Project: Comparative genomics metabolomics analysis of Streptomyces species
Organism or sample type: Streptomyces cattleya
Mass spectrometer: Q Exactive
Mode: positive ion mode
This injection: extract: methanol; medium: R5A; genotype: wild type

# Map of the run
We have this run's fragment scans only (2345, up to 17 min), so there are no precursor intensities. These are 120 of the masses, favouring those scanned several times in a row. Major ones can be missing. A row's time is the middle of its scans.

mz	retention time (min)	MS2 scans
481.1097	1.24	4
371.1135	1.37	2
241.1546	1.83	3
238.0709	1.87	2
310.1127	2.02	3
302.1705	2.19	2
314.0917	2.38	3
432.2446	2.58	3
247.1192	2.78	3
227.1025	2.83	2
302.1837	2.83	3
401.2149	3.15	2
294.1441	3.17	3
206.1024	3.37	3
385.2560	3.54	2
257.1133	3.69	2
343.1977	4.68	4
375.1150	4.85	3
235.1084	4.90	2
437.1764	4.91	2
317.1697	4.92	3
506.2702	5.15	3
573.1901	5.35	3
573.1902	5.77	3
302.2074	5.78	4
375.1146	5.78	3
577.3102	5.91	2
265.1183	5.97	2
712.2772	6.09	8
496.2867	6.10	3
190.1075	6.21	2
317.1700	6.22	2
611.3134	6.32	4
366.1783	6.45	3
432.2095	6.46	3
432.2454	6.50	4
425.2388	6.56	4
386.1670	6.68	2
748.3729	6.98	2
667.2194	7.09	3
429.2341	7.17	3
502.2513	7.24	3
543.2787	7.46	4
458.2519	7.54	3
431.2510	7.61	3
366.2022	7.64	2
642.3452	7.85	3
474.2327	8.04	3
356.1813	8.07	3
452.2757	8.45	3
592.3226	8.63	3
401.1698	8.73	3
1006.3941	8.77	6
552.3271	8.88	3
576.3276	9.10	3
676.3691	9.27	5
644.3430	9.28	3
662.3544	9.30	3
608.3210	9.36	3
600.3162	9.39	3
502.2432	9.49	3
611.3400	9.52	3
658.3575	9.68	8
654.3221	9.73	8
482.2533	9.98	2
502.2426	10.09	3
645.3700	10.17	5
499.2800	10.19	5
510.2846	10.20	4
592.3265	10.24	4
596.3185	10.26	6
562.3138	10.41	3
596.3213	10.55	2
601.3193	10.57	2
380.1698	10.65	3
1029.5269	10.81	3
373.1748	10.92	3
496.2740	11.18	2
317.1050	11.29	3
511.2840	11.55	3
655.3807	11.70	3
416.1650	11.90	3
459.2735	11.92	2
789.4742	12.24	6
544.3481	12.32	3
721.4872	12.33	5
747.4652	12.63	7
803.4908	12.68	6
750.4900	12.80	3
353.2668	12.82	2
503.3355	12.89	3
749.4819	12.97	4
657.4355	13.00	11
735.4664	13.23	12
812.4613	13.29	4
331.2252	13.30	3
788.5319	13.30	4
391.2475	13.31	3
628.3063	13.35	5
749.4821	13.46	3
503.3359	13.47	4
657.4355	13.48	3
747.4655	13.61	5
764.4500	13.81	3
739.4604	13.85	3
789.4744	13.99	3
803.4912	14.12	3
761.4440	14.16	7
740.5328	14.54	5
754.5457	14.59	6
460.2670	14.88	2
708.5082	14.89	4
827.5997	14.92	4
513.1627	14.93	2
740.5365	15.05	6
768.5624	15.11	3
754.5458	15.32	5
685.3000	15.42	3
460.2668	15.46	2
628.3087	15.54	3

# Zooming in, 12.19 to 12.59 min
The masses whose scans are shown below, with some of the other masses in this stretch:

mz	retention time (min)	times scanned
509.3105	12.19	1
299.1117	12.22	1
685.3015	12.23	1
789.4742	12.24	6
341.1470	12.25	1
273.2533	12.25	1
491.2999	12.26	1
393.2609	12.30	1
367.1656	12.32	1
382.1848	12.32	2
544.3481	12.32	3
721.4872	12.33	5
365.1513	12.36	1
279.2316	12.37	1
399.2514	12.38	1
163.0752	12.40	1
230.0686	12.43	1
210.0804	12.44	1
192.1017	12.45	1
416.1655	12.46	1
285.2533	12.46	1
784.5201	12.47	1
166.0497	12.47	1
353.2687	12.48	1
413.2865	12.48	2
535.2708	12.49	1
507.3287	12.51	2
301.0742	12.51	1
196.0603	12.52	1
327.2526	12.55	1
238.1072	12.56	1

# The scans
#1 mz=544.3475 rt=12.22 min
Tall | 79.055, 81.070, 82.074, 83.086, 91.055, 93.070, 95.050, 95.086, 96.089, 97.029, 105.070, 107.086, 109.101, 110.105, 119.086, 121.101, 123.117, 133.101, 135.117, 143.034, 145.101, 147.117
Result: Ion C28H50NO9+, likely [M+NH4]+ of C28H46O9; structure open.
Structure candidates for C28H46O9 [M+NH4]+, most likely first:
  Butyrolactol A, CC(CC=CC=CCCC=CC=CCCC(C)(C)C)C(O)C(O)C(O)C(O)C(O)C1OC(=O)C(O)C1O: 0.12
  something else: 0.88
Peak formulas, by exact mass:
  79.055 C6H7+
  81.070 C6H9+
  83.086 C6H11+
  91.055 C7H7+
  93.070 C7H9+
  95.050 C6H7O+
  95.086 C7H11+
  97.029 C5H5O2+
  105.070 C8H9+
  107.086 C8H11+
  109.101 C8H13+
  119.086 C9H11+
  121.101 C9H13+
  123.117 C9H15+
  133.101 C10H13+
  135.117 C10H15+
  143.034 C6H7O4+
  145.101 C11H13+
  147.117 C11H15+

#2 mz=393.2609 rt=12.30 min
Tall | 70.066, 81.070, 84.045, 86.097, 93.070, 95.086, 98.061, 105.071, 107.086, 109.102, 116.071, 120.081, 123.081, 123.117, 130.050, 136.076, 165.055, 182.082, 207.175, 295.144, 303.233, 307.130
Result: By mass alone: 136.076 C8H10NO+, 130.050 C5H8NO3+, 123.117 C9H15+, 123.081 C8H11O+, 120.081 C8H10N+, 116.071 C5H10NO2+, 109.102 C8H13+, 107.086 C8H11+, 93.070 C7H9+, 86.097 C5H12N+, 81.070 C6H9+. Often a marker: 136.076 (tyrosine immonium), 120.081 (phenylalanine immonium), 86.097 (leucine or isoleucine immonium); isomers are possible. No confident formula. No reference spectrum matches.

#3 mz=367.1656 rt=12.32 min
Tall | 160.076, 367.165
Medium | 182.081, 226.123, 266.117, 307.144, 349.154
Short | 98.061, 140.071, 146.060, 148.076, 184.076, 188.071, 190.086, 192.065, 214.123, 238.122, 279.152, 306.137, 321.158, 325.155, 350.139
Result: Ion C21H23N2O4+, likely [M+H]+ of C21H22N2O4; structure open.
Structure candidates for C21H22N2O4 [M+H]+, most likely first:
  Speradine a, CC(=O)C1=C(O)C2C3C4C(=O)N(C)c5cccc(c54)CC3C(C)(C)N2C1=O: 0.23
  something else: 0.77
Peak formulas, by exact mass:
  98.061 C5H8NO+
  140.071 C7H10NO2+
  146.060 C9H8NO+
  148.076 C9H10NO+
  160.076 C10H10NO+
  182.081 C9H12NO3+
  184.076 C12H10NO+
  188.071 C11H10NO2+
  190.086 C11H12NO2+
  192.065 C10H10NO3+
  214.123 C14H16NO+
  226.123 C15H16NO+
  238.122 C16H16NO+
  266.117 C17H16NO2+
  307.144 C19H19N2O2+ (C2H4O2 lost)
  325.155 C19H21N2O3+ (C2H2O lost)
  350.139 C21H20NO4+ (NH3 lost)
  367.165 C21H23N2O4+ precursor

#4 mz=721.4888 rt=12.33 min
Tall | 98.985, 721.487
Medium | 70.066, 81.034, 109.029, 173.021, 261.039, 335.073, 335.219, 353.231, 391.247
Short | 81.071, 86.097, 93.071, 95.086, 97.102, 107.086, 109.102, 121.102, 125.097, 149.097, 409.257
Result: By mass alone: 149.097 C10H13O+, 125.097 C8H13O+, 121.102 C9H13+, 109.102 C8H13+, 107.086 C8H11+, 95.086 C7H11+. No confident formula. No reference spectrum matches.

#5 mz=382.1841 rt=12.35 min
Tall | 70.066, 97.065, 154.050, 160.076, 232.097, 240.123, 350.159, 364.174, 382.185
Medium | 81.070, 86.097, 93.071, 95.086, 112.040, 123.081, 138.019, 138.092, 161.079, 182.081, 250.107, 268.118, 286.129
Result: Ion C19H28NO7+, likely [M+H]+ of C19H27NO7; structure open.
Peak formulas, by exact mass:
  70.066 C4H8N+
  81.070 C6H9+
  86.097 C5H12N+
  93.071 C7H9+
  95.086 C7H11+
  97.065 C6H9O+
  112.040 C5H6NO2+
  123.081 C8H11O+
  138.019 C6H4NO3+
  138.092 C8H12NO+
  154.050 C7H8NO3+
  160.076 C10H10NO+
  182.081 C9H12NO3+
  232.097 C13H14NO3+
  240.123 C12H18NO4+
  250.107 C13H16NO4+
  268.118 C13H18NO5+
  286.129 C13H20NO6+ (C6H8O lost)
  382.185 C19H28NO7+ precursor

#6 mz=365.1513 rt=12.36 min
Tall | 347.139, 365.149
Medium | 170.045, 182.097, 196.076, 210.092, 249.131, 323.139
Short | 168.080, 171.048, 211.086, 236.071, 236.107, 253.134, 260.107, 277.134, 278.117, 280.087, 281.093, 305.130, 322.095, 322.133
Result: By mass alone: 170.045 C7H8NO4+. No confident formula. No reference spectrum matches.

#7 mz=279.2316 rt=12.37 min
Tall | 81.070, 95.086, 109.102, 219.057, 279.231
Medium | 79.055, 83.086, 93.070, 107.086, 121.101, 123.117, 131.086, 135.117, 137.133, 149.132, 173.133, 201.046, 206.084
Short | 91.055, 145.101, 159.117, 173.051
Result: The ion is C18H31O2+.
Peak formulas, by exact mass:
  79.055 C6H7+
  81.070 C6H9+
  83.086 C6H11+
  91.055 C7H7+
  93.070 C7H9+
  95.086 C7H11+
  107.086 C8H11+
  109.102 C8H13+
  121.101 C9H13+
  123.117 C9H15+
  131.086 C10H11+
  135.117 C10H15+
  137.133 C10H17+
  145.101 C11H13+
  149.132 C11H17+
  279.231 C18H31O2+ precursor

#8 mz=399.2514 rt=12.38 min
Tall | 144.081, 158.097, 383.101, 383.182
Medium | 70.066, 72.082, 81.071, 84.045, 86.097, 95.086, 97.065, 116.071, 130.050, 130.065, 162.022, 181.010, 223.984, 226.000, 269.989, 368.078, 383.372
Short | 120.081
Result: By mass alone: 158.097 C11H12N+, 144.081 C10H10N+, 130.065 C9H8N+, 130.050 C5H8NO3+, 97.065 C6H9O+, 95.086 C7H11+, 84.045 C4H6NO+. Often a marker: 130.065 (indole methylene); isomers are possible. No confident formula. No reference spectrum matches.

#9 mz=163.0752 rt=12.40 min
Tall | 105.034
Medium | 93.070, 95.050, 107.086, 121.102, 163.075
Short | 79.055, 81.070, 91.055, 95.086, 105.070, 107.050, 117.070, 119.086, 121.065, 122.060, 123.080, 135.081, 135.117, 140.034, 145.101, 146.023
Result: The ion is C10H11O2+.
Peak formulas, by exact mass:
  79.055 C6H7+ (C4H4O2 lost)
  81.070 C6H9+ (C4H2O2 lost)
  93.070 C7H9+ (C3H2O2 lost)
  95.050 C6H7O+ (C4H4O lost)
  105.034 C7H5O+ (C3H6O lost)
  107.086 C8H11+ (C2O2 lost)
  121.065 C8H9O+ (C2H2O lost)
  163.075 C10H11O2+ precursor

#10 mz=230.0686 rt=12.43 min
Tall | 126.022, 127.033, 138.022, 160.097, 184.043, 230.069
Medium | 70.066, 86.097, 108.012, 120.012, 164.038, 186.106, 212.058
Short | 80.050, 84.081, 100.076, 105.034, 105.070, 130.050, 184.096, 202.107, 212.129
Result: Likely TES, O=S(=O)(O)CCNC(CO)(CO)CO or a close isomer (C6H15NO6S, [M+H]+). Likely class: Organic sulfonic acids and derivatives.
Structure candidates for C6H15NO6S [M+H]+, most likely first:
  TES, O=S(=O)(O)CCNC(CO)(CO)CO: 0.43
  something else: 0.57
Peak formulas, by exact mass:
  70.066 C4H8N+
  86.097 C5H12N+
  108.012 C2H6NO2S+
  120.012 C3H6NO2S+
  126.022 C2H8NO3S+
  138.022 C3H8NO3S+ (C3H8O3 lost)
  164.038 C5H10NO3S+
  212.058 C6H14NO5S+ (H2O lost)
  230.069 C6H16NO6S+ precursor

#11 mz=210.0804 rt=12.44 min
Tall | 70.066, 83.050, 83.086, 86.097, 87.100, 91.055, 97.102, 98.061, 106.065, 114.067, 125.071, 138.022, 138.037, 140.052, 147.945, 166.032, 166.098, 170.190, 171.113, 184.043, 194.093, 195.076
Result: By mass alone: 106.065 C7H8N+, 91.055 C7H7+, 86.097 C5H12N+, 83.086 C6H11+. Often a marker: 91.055 (benzyl or tropylium), 86.097 (leucine or isoleucine immonium); isomers are possible. No confident formula. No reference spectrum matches.

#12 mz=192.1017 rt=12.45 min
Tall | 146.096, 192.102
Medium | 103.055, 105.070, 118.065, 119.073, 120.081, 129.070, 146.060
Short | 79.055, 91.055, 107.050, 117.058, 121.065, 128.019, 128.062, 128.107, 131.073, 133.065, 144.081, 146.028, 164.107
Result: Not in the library, but it fragments like 2-Hydroxy-N-phenylpropanamide (CC(O)C(=O)Nc1ccccc1) offset by +26.0157 = +C2H2. Formula C11H13NO2, [M+H]+. Reads as C2H2 more (two carbons and a double bond). Treat the relationship as a lead only.
Peak formulas, by exact mass:
  79.055 C6H7+
  91.055 C7H7+
  103.055 C8H7+ (C3H7NO2 lost)
  105.070 C8H9+ (C3H5NO2 lost)
  118.065 C8H8N+ (C3H6O2 lost)
  119.073 C8H9N+•
  120.081 C8H10N+ (C3H4O2 lost)
  129.070 C10H9+ (CH5NO2 lost)
  144.081 C10H10N+ (CH4O2 lost)
  146.060 C9H8NO+ (C2H6O lost)
  146.096 C10H12N+ (CH2O2 lost)
  192.102 C11H14NO2+ precursor

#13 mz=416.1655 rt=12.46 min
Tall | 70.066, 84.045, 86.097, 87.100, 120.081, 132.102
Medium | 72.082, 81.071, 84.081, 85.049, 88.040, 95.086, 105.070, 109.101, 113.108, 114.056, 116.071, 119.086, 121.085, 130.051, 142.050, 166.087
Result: By mass alone: 166.087 C9H12NO2+, 142.050 C6H8NO3+, 132.102 C6H14NO2+, 120.081 C8H10N+, 119.086 C9H11+, 116.071 C5H10NO2+, 109.101 C8H13+, 105.070 C8H9+, 86.097 C5H12N+, 84.081 C5H10N+, 84.045 C4H6NO+. Often a marker: 120.081 (phenylalanine immonium), 86.097 (leucine or isoleucine immonium), 84.045 (glutamate or glutamine fragment); isomers are possible. No confident formula. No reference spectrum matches.

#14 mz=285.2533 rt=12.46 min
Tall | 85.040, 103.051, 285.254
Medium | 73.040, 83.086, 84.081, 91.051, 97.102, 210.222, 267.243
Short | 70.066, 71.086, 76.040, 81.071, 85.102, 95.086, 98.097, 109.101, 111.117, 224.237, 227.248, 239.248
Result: The ion is C16H33N2O2+.
Peak formulas, by exact mass:
  70.066 C4H8N+
  71.086 C5H11+
  73.040 C2H5N2O+
  81.071 C6H9+
  83.086 C6H11+
  84.081 C5H10N+
  85.040 C3H5N2O+
  91.051 C2H7N2O2+
  95.086 C7H11+
  97.102 C7H13+
  98.097 C6H12N+
  103.051 C3H7N2O2+
  111.117 C8H15+
  210.222 C14H28N+ (C2H5NO2 lost)
  224.237 C15H30N+ (CH3NO2 lost)
  227.248 C14H31N2+ (C2H2O2 lost)
  239.248 C15H31N2+ (CH2O2 lost)
  267.243 C16H31N2O+ (H2O lost)
  285.254 C16H33N2O2+ precursor

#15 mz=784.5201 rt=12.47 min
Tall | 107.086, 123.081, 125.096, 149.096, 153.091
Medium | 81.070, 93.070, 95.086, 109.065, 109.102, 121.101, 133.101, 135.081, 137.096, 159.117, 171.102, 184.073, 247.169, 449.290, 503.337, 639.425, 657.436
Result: [M+NH4]+ of C42H70O12; a weak lead is COC1CC(CC2CCC(C)C(C(C)C(=O)O)O2)OC2(OC(C)(C3CCC(C)(C4OC(C5OC(O)(COC(C)=O)C(C)CC5C)CC4C)O3)CC2C)C1C or something close to it.
Structure candidates for C42H70O12 [M+NH4]+, most likely first:
  COC1CC(CC2CCC(C)C(C(C)C(=O)O)O2)OC2(OC(C)(C3CCC(C)(C4OC(C5OC(O)(COC(C)=O)C(C)CC5C)CC4C)O3)CC2C)C1C: 0.39
  something else: 0.61
Peak formulas, by exact mass:
  81.070 C6H9+
  93.070 C7H9+
  95.086 C7H11+
  107.086 C8H11+
  109.065 C7H9O+
  109.102 C8H13+
  121.101 C9H13+
  123.081 C8H11O+
  125.096 C8H13O+
  133.101 C10H13+
  135.081 C9H11O+
  137.096 C9H13O+
  149.096 C10H13O+
  153.091 C9H13O2+
  159.117 C12H15+
  171.102 C9H15O3+
  247.169 C16H23O2+
  449.290 C26H41O6+
  503.337 C30H47O6+
  639.425 C39H59O7+
  657.436 C39H61O8+

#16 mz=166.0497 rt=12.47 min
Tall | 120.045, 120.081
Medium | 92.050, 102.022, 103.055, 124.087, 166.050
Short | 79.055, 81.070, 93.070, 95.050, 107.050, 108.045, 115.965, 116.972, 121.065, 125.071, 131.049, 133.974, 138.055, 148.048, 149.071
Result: Ion C8H8NO3+, likely [M+H]+ of C8H7NO3; structure open. Some main peaks are unassigned, so the spectrum may be mixed.

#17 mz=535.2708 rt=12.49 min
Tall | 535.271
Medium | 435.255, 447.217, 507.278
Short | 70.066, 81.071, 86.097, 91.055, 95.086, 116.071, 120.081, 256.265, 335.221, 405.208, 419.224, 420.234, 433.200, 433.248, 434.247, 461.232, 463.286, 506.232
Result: By mass alone: 120.081 C8H10N+, 86.097 C5H12N+. Often a marker: 120.081 (phenylalanine immonium), 86.097 (leucine or isoleucine immonium); isomers are possible. No confident formula. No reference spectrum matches.

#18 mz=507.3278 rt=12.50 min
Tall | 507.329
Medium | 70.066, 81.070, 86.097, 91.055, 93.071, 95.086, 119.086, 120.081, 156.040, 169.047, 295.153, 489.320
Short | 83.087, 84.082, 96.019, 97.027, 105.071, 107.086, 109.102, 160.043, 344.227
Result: By mass alone: 120.081 C8H10N+, 119.086 C9H11+, 109.102 C8H13+, 107.086 C8H11+, 95.086 C7H11+, 91.055 C7H7+, 81.070 C6H9+. Often a marker: 120.081 (phenylalanine immonium), 91.055 (benzyl or tropylium); isomers are possible. No confident formula. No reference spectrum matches.

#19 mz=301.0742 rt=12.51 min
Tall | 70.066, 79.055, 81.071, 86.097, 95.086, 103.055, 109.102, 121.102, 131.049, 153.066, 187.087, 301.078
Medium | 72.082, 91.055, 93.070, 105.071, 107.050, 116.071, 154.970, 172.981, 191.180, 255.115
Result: By mass alone: 121.102 C9H13+, 103.055 C8H7+, 93.070 C7H9+. Formula candidates: C16H14ClN2O2+ 0.11. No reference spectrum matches.

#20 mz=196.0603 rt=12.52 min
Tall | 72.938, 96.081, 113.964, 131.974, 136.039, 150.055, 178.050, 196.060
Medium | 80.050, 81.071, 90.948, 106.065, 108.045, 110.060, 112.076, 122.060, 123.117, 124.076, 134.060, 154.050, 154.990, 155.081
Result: The ion is C9H10NO4+.

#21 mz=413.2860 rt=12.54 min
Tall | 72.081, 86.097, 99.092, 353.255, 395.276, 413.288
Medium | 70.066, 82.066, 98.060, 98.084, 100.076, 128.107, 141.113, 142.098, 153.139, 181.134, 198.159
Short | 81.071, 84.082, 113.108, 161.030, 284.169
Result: Likely Leupeptin analogue LVR (or VLR), CC(=O)NC(CC(C)C)C(=O)NC(C(=O)NC(C=O)CCCN=C(N)N)C(C)C or a close isomer (C19H36N6O4, [M+H]+). Likely class: Carboxylic acids and derivatives.
Peak formulas, by exact mass:
  70.066 C4H8N+
  72.081 C4H10N+
  81.071 C6H9+
  82.066 C5H8N+
  84.082 C5H10N+
  86.097 C5H12N+
  98.060 C5H8NO+
  99.092 C5H11N2+
  100.076 C5H10NO+
  113.108 C6H13N2+
  128.107 C7H14NO+
  141.113 C6H13N4+
  142.098 C6H12N3O+
  153.139 C9H17N2+
  181.134 C10H17N2O+
  353.255 C18H33N4O3+ (CH4N2O lost)
  395.276 C19H35N6O3+ (H2O lost)
  413.288 C19H37N6O4+ precursor

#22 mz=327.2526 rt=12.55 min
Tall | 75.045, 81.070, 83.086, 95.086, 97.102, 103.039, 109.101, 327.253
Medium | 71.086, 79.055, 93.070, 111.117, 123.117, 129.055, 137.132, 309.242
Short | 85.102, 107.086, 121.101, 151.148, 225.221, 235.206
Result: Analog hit: 2,4-dihydroxyheptadecyl acetate | CCCCCCCCCCCCCC(O)CC(O)COC(C)=O | [M+H]+ | delta -4.0313 | -H4. So [M+H]+ of C19H34O4. Treat the relationship as a lead only.
Peak formulas, by exact mass:
  71.086 C5H11+
  79.055 C6H7+
  81.070 C6H9+
  83.086 C6H11+
  93.070 C7H9+
  95.086 C7H11+
  97.102 C7H13+
  103.039 C4H7O3+
  107.086 C8H11+
  109.101 C8H13+
  111.117 C8H15+
  121.101 C9H13+
  123.117 C9H15+
  137.132 C10H17+
  151.148 C11H19+
  309.242 C19H33O3+ (H2O lost)
  327.253 C19H35O4+ precursor

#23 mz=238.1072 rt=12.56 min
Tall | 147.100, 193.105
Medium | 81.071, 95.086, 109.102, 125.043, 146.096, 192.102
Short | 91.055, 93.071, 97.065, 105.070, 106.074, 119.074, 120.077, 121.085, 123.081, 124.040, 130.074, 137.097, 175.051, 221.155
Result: Best ion formula, uncertain: C12H16NO4+. Some main peaks are unassigned, so the spectrum may be mixed.

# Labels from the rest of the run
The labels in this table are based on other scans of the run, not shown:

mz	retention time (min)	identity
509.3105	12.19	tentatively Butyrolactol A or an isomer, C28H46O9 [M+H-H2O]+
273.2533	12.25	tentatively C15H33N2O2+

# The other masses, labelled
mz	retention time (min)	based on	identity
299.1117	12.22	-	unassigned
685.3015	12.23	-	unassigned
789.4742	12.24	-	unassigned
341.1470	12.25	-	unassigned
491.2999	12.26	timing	probably [M+H-2H2O]+ of the molecule that gives 509.3105 (tentatively Butyrolactol A or an isomer)
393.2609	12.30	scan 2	unassigned
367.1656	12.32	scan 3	probably C21H22N2O4 [M+H]+
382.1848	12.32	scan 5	probably C19H27NO7 [M+H]+
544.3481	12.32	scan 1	probably C28H46O9 [M+NH4]+
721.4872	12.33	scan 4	unassigned
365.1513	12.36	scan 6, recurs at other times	unassigned (perhaps background, or a peak's tail)
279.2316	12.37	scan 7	C18H31O2+
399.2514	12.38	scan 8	unassigned
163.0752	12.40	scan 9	C10H11O2+
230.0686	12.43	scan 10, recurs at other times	likely TES or an isomer, C6H15NO6S [M+H]+, usually a lab contaminant (perhaps background, or a peak's tail)
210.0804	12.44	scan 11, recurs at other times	unassigned (perhaps background, or a peak's tail)
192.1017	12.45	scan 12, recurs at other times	probably C11H13NO2 [M+H]+ (perhaps background, or a peak's tail)
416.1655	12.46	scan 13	unassigned
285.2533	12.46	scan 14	C16H33N2O2+
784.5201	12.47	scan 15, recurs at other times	tentatively COC1CC(CC2CCC(C)C(C(C)C(=O)O)O2)OC2(OC(C)(C3CCC(C)(C4OC(C5OC(O)(COC(C)=O)C(C)CC5C)CC4C)O3)CC2C)C1C or an isomer, C42H70O12 [M+NH4]+ (perhaps background, or a peak's tail)
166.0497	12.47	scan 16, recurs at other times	probably C8H7NO3 [M+H]+ (the spectrum may be mixed) (perhaps background, or a peak's tail)
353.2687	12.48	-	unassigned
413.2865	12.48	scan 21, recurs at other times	likely Leupeptin analogue LVR (or VLR) or an isomer, C19H36N6O4 [M+H]+ (perhaps background, or a peak's tail)
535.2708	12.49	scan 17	unassigned
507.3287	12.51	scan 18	unassigned
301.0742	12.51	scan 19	unassigned
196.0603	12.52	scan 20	probably C9H10NO4+
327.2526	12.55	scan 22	probably C19H34O4 [M+H]+
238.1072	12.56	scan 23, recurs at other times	tentatively C12H16NO4+ (the spectrum may be mixed) (perhaps background, or a peak's tail)

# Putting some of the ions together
- At 12.19 min, 2 masses probably come from one molecule, tentatively Butyrolactol A or an isomer (C28H46O9): 509.3105 [M+H-H2O]+ and 491.2999 [M+H-2H2O]+.